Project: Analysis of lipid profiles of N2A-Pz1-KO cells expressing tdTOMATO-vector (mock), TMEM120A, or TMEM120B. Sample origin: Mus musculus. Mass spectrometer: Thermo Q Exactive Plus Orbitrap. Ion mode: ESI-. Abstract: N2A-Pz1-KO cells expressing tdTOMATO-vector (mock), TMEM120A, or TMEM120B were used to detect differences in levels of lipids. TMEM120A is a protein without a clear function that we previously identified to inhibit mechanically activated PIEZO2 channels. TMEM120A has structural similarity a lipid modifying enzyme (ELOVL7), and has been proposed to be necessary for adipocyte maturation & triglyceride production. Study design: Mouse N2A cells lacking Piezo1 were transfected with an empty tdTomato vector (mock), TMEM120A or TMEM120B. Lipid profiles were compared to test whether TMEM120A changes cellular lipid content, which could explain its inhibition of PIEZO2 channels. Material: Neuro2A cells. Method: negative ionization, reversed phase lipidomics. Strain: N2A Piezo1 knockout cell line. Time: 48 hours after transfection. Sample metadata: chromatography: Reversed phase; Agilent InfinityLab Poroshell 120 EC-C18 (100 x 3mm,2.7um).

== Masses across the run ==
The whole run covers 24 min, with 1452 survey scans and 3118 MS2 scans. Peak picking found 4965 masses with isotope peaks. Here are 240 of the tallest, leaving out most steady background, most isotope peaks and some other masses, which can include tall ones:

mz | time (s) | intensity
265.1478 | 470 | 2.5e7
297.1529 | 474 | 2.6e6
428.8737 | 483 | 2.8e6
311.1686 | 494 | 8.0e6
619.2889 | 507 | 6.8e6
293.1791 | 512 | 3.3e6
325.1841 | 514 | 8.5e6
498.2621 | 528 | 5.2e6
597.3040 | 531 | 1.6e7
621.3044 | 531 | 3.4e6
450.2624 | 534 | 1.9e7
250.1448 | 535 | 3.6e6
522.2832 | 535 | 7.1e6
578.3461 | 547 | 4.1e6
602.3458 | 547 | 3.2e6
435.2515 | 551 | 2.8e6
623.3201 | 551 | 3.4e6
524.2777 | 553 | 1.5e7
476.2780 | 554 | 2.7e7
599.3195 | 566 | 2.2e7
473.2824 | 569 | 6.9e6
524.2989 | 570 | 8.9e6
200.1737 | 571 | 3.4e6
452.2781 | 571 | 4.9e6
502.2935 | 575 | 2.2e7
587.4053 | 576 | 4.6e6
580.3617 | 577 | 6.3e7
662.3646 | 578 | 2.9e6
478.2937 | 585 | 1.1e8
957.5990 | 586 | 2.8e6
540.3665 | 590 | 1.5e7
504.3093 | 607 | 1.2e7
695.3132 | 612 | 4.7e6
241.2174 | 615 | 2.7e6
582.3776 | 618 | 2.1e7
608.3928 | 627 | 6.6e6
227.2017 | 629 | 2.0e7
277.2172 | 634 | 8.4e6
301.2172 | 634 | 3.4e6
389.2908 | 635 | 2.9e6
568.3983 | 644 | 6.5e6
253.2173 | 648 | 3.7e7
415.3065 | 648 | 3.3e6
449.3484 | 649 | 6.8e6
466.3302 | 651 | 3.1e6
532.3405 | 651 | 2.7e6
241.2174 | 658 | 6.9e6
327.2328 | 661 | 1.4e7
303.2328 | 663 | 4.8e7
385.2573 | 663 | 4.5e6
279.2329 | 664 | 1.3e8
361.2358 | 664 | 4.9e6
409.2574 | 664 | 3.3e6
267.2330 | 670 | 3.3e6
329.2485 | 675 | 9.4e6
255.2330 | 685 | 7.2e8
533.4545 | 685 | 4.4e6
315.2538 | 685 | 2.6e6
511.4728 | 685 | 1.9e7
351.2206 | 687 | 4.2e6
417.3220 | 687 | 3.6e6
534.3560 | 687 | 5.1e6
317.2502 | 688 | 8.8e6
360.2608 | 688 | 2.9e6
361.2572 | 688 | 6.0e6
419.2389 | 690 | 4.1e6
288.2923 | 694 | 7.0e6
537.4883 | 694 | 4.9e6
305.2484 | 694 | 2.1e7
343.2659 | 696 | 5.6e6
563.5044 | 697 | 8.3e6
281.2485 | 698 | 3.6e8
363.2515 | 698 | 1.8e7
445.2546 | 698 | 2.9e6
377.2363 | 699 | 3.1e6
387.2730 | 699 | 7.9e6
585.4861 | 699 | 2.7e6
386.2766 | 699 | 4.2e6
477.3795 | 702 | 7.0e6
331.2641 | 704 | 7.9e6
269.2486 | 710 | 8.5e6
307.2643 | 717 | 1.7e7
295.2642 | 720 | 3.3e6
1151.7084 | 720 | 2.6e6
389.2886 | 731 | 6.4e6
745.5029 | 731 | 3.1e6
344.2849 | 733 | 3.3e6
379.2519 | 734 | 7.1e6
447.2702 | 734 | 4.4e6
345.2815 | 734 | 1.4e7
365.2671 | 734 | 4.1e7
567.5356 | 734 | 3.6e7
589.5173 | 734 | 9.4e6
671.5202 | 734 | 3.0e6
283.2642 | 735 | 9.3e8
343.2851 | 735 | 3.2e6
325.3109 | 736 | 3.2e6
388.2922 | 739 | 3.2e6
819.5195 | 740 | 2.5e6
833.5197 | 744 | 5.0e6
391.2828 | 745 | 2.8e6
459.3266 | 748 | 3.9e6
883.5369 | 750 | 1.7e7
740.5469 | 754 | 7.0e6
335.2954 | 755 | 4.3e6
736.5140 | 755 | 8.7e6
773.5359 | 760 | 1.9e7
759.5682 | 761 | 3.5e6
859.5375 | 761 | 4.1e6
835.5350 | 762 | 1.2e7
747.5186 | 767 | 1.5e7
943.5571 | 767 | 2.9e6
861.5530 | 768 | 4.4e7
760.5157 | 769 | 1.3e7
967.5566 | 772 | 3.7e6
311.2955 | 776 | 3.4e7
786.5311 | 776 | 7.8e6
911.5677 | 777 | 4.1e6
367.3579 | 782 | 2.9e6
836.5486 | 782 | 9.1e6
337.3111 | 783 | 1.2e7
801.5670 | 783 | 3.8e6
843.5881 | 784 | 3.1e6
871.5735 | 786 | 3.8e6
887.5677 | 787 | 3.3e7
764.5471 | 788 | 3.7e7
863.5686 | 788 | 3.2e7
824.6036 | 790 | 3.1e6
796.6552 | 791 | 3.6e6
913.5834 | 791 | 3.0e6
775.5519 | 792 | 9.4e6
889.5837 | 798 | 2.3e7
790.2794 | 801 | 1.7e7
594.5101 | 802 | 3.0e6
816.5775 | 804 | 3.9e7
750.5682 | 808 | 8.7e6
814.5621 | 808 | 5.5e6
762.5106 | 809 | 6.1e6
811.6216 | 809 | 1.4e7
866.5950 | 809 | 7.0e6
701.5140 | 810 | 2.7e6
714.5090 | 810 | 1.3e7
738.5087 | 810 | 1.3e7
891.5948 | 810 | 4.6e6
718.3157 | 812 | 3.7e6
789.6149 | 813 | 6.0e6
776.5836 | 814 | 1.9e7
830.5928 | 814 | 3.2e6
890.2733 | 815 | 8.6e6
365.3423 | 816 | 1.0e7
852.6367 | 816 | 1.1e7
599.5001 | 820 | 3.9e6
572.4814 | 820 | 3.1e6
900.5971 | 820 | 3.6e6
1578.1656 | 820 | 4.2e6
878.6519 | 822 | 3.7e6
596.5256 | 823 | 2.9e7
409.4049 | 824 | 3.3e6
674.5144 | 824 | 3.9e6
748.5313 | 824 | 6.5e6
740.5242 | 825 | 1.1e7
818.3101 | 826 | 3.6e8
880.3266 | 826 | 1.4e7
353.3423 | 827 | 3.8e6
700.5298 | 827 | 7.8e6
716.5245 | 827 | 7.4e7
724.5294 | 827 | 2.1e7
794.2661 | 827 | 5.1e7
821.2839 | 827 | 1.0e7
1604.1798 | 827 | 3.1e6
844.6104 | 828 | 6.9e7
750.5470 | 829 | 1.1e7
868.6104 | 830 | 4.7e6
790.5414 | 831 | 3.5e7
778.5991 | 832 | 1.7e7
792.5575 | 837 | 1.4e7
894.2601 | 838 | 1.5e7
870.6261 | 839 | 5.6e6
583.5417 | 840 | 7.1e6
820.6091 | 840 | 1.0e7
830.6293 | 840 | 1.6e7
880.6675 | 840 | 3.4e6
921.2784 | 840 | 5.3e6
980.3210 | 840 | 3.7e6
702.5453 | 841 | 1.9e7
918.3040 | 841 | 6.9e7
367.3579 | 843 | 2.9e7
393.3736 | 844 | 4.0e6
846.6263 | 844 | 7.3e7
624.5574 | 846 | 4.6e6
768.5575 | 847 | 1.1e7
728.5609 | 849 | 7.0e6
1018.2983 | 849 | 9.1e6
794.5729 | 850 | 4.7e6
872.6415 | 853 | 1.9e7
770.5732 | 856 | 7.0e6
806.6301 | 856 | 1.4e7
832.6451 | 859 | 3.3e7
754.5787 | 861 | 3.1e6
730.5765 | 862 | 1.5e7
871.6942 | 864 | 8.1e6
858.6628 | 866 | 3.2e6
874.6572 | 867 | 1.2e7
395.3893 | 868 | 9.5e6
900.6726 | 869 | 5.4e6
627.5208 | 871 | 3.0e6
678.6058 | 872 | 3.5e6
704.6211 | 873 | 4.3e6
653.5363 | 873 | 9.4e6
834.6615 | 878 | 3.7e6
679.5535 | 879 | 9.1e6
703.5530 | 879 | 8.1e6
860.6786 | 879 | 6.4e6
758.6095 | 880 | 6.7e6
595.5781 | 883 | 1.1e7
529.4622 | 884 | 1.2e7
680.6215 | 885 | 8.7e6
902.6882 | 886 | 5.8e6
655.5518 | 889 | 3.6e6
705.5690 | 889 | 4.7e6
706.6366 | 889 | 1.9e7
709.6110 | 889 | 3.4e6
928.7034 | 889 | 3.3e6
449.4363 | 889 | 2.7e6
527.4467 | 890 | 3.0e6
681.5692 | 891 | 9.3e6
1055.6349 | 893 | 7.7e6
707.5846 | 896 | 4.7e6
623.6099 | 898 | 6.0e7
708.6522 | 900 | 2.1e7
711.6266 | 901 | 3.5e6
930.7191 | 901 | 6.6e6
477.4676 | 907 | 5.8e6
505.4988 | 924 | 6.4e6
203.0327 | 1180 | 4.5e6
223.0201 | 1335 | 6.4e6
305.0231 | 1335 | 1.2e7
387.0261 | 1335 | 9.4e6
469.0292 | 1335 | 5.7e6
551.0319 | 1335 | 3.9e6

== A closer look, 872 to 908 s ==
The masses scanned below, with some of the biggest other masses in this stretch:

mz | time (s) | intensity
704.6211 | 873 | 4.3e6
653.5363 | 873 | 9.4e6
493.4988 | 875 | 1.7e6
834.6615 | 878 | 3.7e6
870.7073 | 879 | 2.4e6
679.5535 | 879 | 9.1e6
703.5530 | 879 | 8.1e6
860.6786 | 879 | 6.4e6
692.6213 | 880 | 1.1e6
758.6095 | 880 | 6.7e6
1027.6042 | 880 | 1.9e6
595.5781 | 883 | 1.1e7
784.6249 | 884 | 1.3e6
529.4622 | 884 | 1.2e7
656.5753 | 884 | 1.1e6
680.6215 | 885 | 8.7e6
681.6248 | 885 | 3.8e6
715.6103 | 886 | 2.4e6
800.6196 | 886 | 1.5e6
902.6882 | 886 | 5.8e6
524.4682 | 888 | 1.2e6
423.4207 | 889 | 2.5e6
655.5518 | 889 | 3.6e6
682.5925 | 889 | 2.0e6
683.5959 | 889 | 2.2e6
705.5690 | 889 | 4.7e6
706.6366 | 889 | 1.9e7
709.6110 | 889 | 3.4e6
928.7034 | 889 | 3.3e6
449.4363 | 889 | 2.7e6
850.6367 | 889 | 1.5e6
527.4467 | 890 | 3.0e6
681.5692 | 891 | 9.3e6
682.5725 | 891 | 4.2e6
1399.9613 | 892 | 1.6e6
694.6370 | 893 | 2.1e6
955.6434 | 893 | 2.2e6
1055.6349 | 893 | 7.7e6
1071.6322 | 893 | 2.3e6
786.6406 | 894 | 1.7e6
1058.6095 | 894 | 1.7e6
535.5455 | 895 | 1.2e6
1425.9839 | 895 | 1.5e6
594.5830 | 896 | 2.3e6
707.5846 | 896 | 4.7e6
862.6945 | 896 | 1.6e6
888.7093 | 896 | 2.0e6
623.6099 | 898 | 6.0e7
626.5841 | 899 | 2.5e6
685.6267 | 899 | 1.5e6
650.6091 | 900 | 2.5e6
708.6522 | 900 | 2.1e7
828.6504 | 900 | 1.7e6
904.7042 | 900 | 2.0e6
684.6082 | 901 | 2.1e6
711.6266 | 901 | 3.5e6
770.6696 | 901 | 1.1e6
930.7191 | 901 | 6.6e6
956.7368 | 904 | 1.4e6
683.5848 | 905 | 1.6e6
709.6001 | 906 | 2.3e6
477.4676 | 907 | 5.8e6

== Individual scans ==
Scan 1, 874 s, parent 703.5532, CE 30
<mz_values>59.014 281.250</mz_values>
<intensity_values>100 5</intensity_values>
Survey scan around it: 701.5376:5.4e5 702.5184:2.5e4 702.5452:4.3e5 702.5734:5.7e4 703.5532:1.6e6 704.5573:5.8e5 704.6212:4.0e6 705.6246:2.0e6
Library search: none. Ranked ion formulas (unconfirmed): C38H75N2O9- 0.10. Small ions: 59.014 C2H3O2-.

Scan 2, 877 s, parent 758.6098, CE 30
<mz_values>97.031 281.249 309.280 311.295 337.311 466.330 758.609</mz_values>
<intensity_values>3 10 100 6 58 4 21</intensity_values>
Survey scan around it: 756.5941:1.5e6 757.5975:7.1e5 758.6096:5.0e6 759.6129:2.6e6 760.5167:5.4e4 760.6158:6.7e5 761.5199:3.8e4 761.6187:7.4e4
Composition C43H85NO7P-; not identified further.
Peak formulas, by exact mass: 758.609 precursor; 466.330 C23H49NO6P-; 337.311 C22H41O2-; 311.295 C20H39O2-; 309.280 C20H37O2-; 281.249 C18H33O2-

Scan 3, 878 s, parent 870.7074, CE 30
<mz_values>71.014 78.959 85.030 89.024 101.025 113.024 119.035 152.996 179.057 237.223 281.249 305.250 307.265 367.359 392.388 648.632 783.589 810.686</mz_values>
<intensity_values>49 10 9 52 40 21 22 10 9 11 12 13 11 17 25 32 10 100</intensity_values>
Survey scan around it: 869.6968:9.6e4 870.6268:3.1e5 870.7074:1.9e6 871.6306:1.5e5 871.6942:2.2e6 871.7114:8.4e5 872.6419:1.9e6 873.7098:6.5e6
Lipid HexCer 42:1;O2 (C48H93NO8, [M+CH3COO]-); chains and positions are not fixed.
Peak formulas, by exact mass: 810.686 C48H92NO8- (C2H4O2 lost); 648.632 C42H82NO3-; 392.388 C26H50NO-; 367.359 C24H47O2-; 307.265 C20H35O2-; 305.250 C20H33O2-; 281.249 C18H33O2-; 237.223 C16H29O-; 179.057 C6H11O6-; 119.035 C4H7O4-; 113.024 C5H5O3-; 101.025 C4H5O3-; 89.024 C3H5O3-; 85.030 C4H5O2-; 71.014 C3H3O2-

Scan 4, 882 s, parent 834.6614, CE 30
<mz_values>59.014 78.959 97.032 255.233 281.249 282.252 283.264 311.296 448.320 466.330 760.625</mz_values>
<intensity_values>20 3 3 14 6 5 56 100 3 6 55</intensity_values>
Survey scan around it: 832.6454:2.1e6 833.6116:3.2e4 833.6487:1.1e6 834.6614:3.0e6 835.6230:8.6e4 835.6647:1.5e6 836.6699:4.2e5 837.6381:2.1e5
Lipid PC O-36:0 (C44H90NO7P, [M+CH3COO]-); chains and positions are not fixed.
Peak formulas, by exact mass: 760.625 C43H87NO7P- (C3H6O2 lost); 466.330 C23H49NO6P-; 311.296 C20H39O2-; 283.264 C18H35O2-; 281.249 C18H33O2-; 255.233 C16H31O2-; 59.014 C2H3O2-

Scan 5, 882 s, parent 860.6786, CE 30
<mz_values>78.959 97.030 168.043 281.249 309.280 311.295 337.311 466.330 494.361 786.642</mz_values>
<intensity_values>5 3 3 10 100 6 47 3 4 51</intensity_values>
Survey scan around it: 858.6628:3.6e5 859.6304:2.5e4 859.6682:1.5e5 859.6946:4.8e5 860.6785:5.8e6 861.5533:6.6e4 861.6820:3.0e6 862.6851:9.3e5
C48H95NO9P-; most likely C46H92NO7P as [M+CH3COO]-. No structure assigned. Class: Glycerophospholipids.
Peak formulas, by exact mass: 494.361 C25H53NO6P-; 337.311 C22H41O2-; 311.295 C20H39O2-; 309.280 C20H37O2-; 281.249 C18H33O2-; 78.959 O3P-

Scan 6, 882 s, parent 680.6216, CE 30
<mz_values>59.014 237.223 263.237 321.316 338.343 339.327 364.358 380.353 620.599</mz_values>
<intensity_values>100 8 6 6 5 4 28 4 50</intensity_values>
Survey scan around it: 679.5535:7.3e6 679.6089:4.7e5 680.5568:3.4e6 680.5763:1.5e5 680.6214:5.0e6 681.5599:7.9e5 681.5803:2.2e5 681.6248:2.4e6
Composition C42H82NO5-; not identified further.
Peak formulas, by exact mass: 620.599 C40H78NO3- (C2H4O2 lost); 380.353 C24H46NO2-; 364.358 C24H46NO-; 339.327 C22H43O2-; 338.343 C22H44NO-; 321.316 C22H41O-; 263.237 C18H31O-; 237.223 C16H29O-; 59.014 C2H3O2-

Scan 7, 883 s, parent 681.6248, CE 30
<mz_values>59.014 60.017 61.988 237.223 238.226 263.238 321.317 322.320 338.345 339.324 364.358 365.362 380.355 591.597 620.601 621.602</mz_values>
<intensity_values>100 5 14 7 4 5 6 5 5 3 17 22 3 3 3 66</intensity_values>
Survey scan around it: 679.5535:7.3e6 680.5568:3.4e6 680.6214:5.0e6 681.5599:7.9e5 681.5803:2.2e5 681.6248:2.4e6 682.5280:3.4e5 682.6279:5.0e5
Composition C42H82NO5-; not identified further. What was isolated is the M+1 isotope of that ion.

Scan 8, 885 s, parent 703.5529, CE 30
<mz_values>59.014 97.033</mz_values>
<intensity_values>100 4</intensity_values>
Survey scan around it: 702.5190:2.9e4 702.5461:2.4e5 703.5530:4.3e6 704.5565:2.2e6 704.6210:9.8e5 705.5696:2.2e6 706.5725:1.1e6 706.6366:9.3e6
Tentative composition C41H76NaO7-. This ion alone may not settle the call.
Peak formulas, by exact mass: 59.014 C2H3O2-

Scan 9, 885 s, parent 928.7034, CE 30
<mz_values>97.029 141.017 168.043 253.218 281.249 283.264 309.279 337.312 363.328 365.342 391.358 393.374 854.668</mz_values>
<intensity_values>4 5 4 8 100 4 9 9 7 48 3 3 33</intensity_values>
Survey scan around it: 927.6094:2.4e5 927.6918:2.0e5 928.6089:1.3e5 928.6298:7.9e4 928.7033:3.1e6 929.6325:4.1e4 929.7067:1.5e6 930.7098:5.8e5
phosphatidylcholine; PC 18:1_24:1; C50H96NO8P; [M+CH3COO]-.
Peak formulas, by exact mass: 365.342 C24H45O2-; 363.328 C24H43O2-; 337.312 C22H41O2-; 309.279 C20H37O2-; 281.249 C18H33O2-; 253.218 C16H29O2-

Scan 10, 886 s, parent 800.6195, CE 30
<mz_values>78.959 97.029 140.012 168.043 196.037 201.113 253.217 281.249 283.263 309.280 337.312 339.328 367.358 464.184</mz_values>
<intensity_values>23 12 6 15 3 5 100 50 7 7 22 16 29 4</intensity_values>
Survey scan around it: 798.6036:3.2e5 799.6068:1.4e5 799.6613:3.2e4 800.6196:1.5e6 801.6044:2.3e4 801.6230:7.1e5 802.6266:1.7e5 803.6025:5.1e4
Fragments are those of a phosphatidylethanolamine. Mass fits PE 40:1, C45H88NO8P, as [M-H]-.
Peak formulas, by exact mass: 367.358 C24H47O2-; 339.328 C22H43O2-; 337.312 C22H41O2-; 309.280 C20H37O2-; 283.263 C18H35O2-; 281.249 C18H33O2-; 253.217 C16H29O2-; 201.113 C10H17O4-; 168.043 C4H11NO4P-; 140.012 C2H7NO4P-; 97.029 C5H5O2-; 78.959 O3P-

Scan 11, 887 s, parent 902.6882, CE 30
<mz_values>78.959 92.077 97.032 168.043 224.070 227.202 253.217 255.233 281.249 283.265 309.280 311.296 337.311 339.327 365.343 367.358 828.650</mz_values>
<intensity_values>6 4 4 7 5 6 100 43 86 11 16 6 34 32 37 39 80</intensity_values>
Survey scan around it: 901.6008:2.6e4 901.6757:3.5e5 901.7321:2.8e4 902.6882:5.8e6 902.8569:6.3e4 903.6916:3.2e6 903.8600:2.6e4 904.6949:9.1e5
[M+CH3COO]- of PC 40:1, C48H94NO8P (rule-based lipid annotation).
Peak formulas, by exact mass: 828.650 C47H91NO8P- (C3H6O2 lost); 367.358 C24H47O2-; 365.343 C24H45O2-; 339.327 C22H43O2-; 337.311 C22H41O2-; 311.296 C20H39O2-; 309.280 C20H37O2-; 283.265 C18H35O2-; 281.249 C18H33O2-; 255.233 C16H31O2-; 253.217 C16H29O2-; 227.202 C14H27O2-; 224.070 C7H15NO5P-; 168.043 C4H11NO4P-; 78.959 O3P-

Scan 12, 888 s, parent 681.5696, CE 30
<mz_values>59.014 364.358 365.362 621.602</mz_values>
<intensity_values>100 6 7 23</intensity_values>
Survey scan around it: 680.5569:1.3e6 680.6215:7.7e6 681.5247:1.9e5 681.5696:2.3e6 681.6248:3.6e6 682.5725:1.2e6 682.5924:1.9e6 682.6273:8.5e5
Tentative composition C41H77O7-. This scan alone may not settle the call. The spectrum may be mixed.
Peak formulas, by exact mass: 59.014 C2H3O2-

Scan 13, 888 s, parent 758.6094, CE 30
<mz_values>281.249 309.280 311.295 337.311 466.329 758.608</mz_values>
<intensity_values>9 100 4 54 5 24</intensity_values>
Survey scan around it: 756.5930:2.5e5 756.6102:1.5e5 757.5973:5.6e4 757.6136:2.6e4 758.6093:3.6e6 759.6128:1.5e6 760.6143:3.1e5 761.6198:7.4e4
Probably PE O-38:1, C43H86NO7P, as [M-H]-.
Peak formulas, by exact mass: 758.608 precursor; 466.329 C23H49NO6P-; 337.311 C22H41O2-; 309.280 C20H37O2-; 281.249 C18H33O2-

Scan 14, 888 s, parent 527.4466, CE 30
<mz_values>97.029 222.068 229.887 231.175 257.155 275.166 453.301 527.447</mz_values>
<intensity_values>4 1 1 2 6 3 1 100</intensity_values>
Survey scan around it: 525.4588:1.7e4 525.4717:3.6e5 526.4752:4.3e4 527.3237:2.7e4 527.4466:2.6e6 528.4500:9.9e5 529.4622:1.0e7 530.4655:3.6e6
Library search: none. Ranked ion formulas (unconfirmed): C35H59O3- 0.84. The first would be C35H60O3 as [M-H]-. Under C35H59O3-: assigned product ions: 275.166 C17H23O3-, 257.155 C17H21O2-, 231.175 C16H23O-, 97.029 C5H5O2-.

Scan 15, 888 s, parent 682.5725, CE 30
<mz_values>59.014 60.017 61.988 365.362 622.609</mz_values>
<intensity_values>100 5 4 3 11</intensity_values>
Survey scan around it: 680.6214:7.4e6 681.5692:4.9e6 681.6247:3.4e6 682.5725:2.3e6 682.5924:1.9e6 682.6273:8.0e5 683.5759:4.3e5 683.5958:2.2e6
Tentative composition C41H77O7-. What was isolated is the M+1 isotope of that ion. The spectrum may be mixed.

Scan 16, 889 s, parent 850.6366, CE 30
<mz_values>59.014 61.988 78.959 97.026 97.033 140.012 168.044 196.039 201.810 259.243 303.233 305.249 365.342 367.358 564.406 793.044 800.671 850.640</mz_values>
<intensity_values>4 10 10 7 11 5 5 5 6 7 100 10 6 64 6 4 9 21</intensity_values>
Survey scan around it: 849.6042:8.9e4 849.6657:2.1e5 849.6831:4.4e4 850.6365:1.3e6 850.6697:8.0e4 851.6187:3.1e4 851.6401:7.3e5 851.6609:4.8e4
[M-H]- of PE 20:4_24:0, C49H90NO8P (rule-based lipid annotation).
Peak formulas, by exact mass: 850.640 precursor; 564.406 C29H59NO7P-; 367.358 C24H47O2-; 365.342 C24H45O2-; 305.249 C20H33O2-; 303.233 C20H31O2-; 259.243 C19H31-; 196.039 C5H11NO5P-; 168.044 C4H11NO4P-; 140.012 C2H7NO4P-; 78.959 O3P-

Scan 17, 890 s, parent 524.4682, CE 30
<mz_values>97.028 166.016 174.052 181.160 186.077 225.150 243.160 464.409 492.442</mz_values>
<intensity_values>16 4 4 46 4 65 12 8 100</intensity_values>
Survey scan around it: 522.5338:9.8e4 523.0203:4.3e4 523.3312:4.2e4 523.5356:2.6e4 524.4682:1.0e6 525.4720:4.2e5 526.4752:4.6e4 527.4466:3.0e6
Tentative composition C32H62NO4-.
Peak formulas, by exact mass: 492.442 C31H58NO3- (CH4O lost); 464.409 C29H54NO3- (C3H8O lost); 243.160 C13H23O4-; 225.150 C13H21O3-; 186.077 C8H12NO4-; 181.160 C12H21O-

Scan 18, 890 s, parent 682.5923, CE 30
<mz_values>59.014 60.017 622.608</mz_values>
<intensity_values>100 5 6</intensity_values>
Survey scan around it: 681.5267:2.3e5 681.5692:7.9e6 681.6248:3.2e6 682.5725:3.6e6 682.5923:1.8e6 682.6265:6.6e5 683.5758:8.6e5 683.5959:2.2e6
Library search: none. Formula: undetermined. Small ions: 59.014 C2H3O2-. The spectrum may be mixed.

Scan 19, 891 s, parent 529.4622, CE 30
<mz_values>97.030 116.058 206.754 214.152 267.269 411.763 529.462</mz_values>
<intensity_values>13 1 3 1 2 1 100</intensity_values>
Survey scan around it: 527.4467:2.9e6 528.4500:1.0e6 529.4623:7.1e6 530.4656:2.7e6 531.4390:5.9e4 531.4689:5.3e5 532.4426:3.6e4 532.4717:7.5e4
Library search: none. Ranked ion formulas (unconfirmed): C35H61O3- 0.70. The first would be C35H62O3 as [M-H]-. Under C35H61O3-: assigned ions: 267.269 C18H35O-, 97.030 C5H5O2-.

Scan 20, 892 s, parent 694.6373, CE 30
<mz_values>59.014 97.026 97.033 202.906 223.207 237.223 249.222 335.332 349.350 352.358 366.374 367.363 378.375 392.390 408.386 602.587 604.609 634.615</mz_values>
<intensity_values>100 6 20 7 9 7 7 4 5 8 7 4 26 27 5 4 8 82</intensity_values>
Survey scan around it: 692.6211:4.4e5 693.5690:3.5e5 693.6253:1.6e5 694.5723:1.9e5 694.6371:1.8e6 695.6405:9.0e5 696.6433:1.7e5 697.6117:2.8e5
Composition C43H84NO5-; not identified further. Class: Sphingolipids.
Peak formulas, by exact mass: 634.615 C41H80NO3- (C2H4O2 lost); 602.587 C40H76NO2- (C3H8O3 lost); 408.386 C26H50NO2-; 392.390 C26H50NO-; 378.375 C25H48NO-; 366.374 C24H48NO-; 352.358 C23H46NO-; 349.350 C24H45O-; 335.332 C23H43O-; 249.222 C17H29O-; 237.223 C16H29O-; 223.207 C15H27O-; 59.014 C2H3O2-

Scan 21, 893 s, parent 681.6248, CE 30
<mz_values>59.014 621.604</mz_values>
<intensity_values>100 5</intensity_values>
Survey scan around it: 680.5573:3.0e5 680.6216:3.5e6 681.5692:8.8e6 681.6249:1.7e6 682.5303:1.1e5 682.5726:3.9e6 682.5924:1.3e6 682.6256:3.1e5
Lipid Cer 40:1;O2 (C40H79NO3, [M+CH3COO]-); chains and positions are not fixed. What was isolated is the M+1 isotope of that ion. The spectrum may be mixed.

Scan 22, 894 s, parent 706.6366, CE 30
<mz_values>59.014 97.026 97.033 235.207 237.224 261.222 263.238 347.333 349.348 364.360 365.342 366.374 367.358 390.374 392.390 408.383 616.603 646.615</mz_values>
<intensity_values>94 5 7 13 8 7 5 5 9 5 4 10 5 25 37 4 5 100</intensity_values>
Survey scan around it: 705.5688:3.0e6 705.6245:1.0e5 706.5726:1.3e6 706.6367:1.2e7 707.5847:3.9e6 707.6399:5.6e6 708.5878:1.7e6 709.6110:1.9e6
Composition C44H84NO5-; not identified further. Class: Sphingolipids.
Peak formulas, by exact mass: 646.615 C42H80NO3- (C2H4O2 lost); 616.603 C41H78NO2- (C3H6O3 lost); 392.390 C26H50NO-; 390.374 C26H48NO-; 367.358 C24H47O2-; 366.374 C24H48NO-; 365.342 C24H45O2-; 364.360 C24H46NO-; 349.348 C24H45O-; 347.333 C24H43O-; 263.238 C18H31O-; 261.222 C18H29O-; 237.224 C16H29O-; 235.207 C16H27O-; 59.014 C2H3O2-

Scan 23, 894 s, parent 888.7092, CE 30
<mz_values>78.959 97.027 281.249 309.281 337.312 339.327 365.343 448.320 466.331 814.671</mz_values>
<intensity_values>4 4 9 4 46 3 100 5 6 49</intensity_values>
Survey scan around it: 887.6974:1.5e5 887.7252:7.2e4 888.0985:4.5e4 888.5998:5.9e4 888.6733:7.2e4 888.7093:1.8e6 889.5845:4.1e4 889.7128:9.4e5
Composition C50H99NO9P-; not identified further. Class: Glycerophospholipids.
Peak formulas, by exact mass: 814.671 C47H93NO7P- (C3H6O2 lost); 365.343 C24H45O2-; 337.312 C22H41O2-; 281.249 C18H33O2-

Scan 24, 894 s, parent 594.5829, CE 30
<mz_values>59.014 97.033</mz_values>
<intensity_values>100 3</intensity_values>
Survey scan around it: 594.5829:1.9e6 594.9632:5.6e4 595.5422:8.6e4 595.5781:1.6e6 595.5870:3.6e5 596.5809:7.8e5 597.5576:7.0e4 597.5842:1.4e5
Tentative composition C38H76NO3-.
Peak formulas, by exact mass: 59.014 C2H3O2-

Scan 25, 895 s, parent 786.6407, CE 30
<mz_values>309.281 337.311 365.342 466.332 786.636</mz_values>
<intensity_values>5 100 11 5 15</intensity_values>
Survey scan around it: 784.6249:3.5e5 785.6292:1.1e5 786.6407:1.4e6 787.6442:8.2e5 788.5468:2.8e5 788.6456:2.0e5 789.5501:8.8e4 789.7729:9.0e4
C45H89NO7P-; most likely C45H90NO7P as [M-H]-. No structure assigned. Class: Glycerophospholipids.
Peak formulas, by exact mass: 786.636 precursor; 466.332 C23H49NO6P-; 365.342 C24H45O2-; 337.311 C22H41O2-; 309.281 C20H37O2-

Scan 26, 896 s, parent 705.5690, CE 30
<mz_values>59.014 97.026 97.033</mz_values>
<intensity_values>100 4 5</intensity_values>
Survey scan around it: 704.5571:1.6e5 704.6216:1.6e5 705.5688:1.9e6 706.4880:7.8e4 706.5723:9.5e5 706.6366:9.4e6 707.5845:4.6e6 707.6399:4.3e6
Tentative composition C43H77O7-.
Peak formulas, by exact mass: 59.014 C2H3O2-

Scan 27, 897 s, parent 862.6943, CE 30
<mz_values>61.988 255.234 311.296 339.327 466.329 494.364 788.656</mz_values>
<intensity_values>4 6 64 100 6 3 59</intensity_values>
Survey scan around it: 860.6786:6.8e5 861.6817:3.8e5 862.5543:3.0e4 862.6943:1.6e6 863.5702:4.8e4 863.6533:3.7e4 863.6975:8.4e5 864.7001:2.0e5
C48H97NO9P-; most likely C46H94NO7P as [M+CH3COO]-. No structure assigned.
Peak formulas, by exact mass: 788.656 C45H91NO7P- (C3H6O2 lost); 466.329 C23H49NO6P-; 339.327 C22H43O2-; 311.296 C20H39O2-; 255.234 C16H31O2-

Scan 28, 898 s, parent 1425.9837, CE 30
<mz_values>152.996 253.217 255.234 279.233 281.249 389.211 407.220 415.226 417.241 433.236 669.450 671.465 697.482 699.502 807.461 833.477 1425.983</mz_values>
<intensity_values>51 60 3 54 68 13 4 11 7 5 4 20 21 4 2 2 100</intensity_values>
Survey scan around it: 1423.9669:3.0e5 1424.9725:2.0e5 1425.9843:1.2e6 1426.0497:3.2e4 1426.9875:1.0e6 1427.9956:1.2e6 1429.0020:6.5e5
Tentative composition C79H143O17P2-. Class: Glycerophospholipids.
Peak formulas, by exact mass: 1425.983 precursor; 407.220 C19H36O7P-; 281.249 C18H33O2-; 279.233 C18H31O2-; 255.234 C16H31O2-; 253.217 C16H29O2-; 152.996 C3H6O5P-

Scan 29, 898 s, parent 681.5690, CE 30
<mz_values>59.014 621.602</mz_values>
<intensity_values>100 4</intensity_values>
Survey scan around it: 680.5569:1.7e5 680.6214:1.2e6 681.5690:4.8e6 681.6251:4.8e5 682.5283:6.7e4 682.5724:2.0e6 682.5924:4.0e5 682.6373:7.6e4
Tentative composition C41H77O7-.
Peak formulas, by exact mass: 59.014 C2H3O2-

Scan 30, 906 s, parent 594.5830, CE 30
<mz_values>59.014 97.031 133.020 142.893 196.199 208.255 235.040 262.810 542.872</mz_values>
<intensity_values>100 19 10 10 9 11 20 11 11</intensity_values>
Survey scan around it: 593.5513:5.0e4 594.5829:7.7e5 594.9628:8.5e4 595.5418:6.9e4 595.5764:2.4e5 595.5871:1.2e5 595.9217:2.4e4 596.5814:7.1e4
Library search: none. Ranked ion formulas (unconfirmed): C38H76NO3- 0.48. Small ions: 59.014 C2H3O2-.

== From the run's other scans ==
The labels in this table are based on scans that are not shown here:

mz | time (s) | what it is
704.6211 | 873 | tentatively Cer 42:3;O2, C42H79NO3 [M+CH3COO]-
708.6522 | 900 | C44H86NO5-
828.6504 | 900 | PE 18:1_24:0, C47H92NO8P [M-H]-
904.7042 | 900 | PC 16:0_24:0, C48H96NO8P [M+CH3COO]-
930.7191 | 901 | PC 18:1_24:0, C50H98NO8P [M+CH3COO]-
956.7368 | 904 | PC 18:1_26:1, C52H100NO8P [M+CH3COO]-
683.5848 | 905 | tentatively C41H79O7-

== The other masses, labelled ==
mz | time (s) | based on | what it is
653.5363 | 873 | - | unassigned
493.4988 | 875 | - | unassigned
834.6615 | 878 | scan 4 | PC O-36:0, C44H90NO7P [M+CH3COO]-
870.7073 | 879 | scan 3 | HexCer 42:1;O2, C48H93NO8 [M+CH3COO]-
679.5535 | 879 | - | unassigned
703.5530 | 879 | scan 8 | tentatively C41H76NaO7-
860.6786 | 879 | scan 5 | probably C46H92NO7P [M+CH3COO]-
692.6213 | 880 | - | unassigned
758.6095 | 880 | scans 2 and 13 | likely PE O-38:1, C43H86NO7P [M-H]-
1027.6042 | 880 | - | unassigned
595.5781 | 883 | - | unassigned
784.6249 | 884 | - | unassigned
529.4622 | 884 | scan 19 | unassigned
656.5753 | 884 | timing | probably [M+Cl]- of the molecule that gives 680.6215 (C40H79NO3)
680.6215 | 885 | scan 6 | C42H82NO5-, which with 656.5753 and 683.5959 fits [M+CH3COO]- of C40H79NO3
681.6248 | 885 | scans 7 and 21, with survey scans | probably an isotope peak of 680.6215
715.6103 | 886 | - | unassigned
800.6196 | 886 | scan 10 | PE 40:1, C45H88NO8P [M-H]-
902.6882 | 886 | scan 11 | PC 40:1, C48H94NO8P [M+CH3COO]-
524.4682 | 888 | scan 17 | tentatively C32H62NO4-
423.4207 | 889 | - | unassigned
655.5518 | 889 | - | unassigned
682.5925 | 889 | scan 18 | unassigned
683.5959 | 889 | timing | probably [M+NO3]- of the molecule that gives 680.6215 (C40H79NO3)
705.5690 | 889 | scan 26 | tentatively C43H77O7-
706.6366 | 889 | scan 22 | C44H84NO5-
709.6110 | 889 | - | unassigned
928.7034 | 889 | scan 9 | PC 18:1_24:1, C50H96NO8P [M+CH3COO]-
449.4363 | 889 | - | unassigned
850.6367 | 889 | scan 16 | PE 20:4_24:0, C49H90NO8P [M-H]-
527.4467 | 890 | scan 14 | unassigned
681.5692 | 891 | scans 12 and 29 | tentatively C41H77O7- (the spectrum may be mixed)
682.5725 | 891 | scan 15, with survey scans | probably an isotope peak of 681.5692
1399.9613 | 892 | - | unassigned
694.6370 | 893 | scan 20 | C43H84NO5-
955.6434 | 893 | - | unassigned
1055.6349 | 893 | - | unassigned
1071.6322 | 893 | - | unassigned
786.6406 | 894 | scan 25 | probably C45H90NO7P [M-H]-
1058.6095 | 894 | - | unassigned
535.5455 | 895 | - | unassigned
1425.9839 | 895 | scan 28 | tentatively C79H143O17P2-
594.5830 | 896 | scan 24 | tentatively C38H76NO3-
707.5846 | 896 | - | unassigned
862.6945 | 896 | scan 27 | probably C46H94NO7P [M+CH3COO]-
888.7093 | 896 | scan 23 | C50H99NO9P-
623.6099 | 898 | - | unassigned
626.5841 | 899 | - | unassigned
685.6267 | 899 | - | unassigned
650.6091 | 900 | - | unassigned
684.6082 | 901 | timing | probably [M+Cl]- of the molecule that gives 708.6522 (C42H83NO3)
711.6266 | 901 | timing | probably [M+NO3]- of the molecule that gives 708.6522 (C42H83NO3)
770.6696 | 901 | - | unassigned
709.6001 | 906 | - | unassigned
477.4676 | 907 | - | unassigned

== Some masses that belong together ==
- At 885 s, 3 masses probably come from one molecule, C40H79NO3: 680.6215 [M+CH3COO]-, 656.5753 [M+Cl]- and 683.5959 [M+NO3]-.
- At 900 s, 3 masses probably come from one molecule, C42H83NO3: 708.6522 [M+CH3COO]-, 684.6082 [M+Cl]- and 711.6266 [M+NO3]-.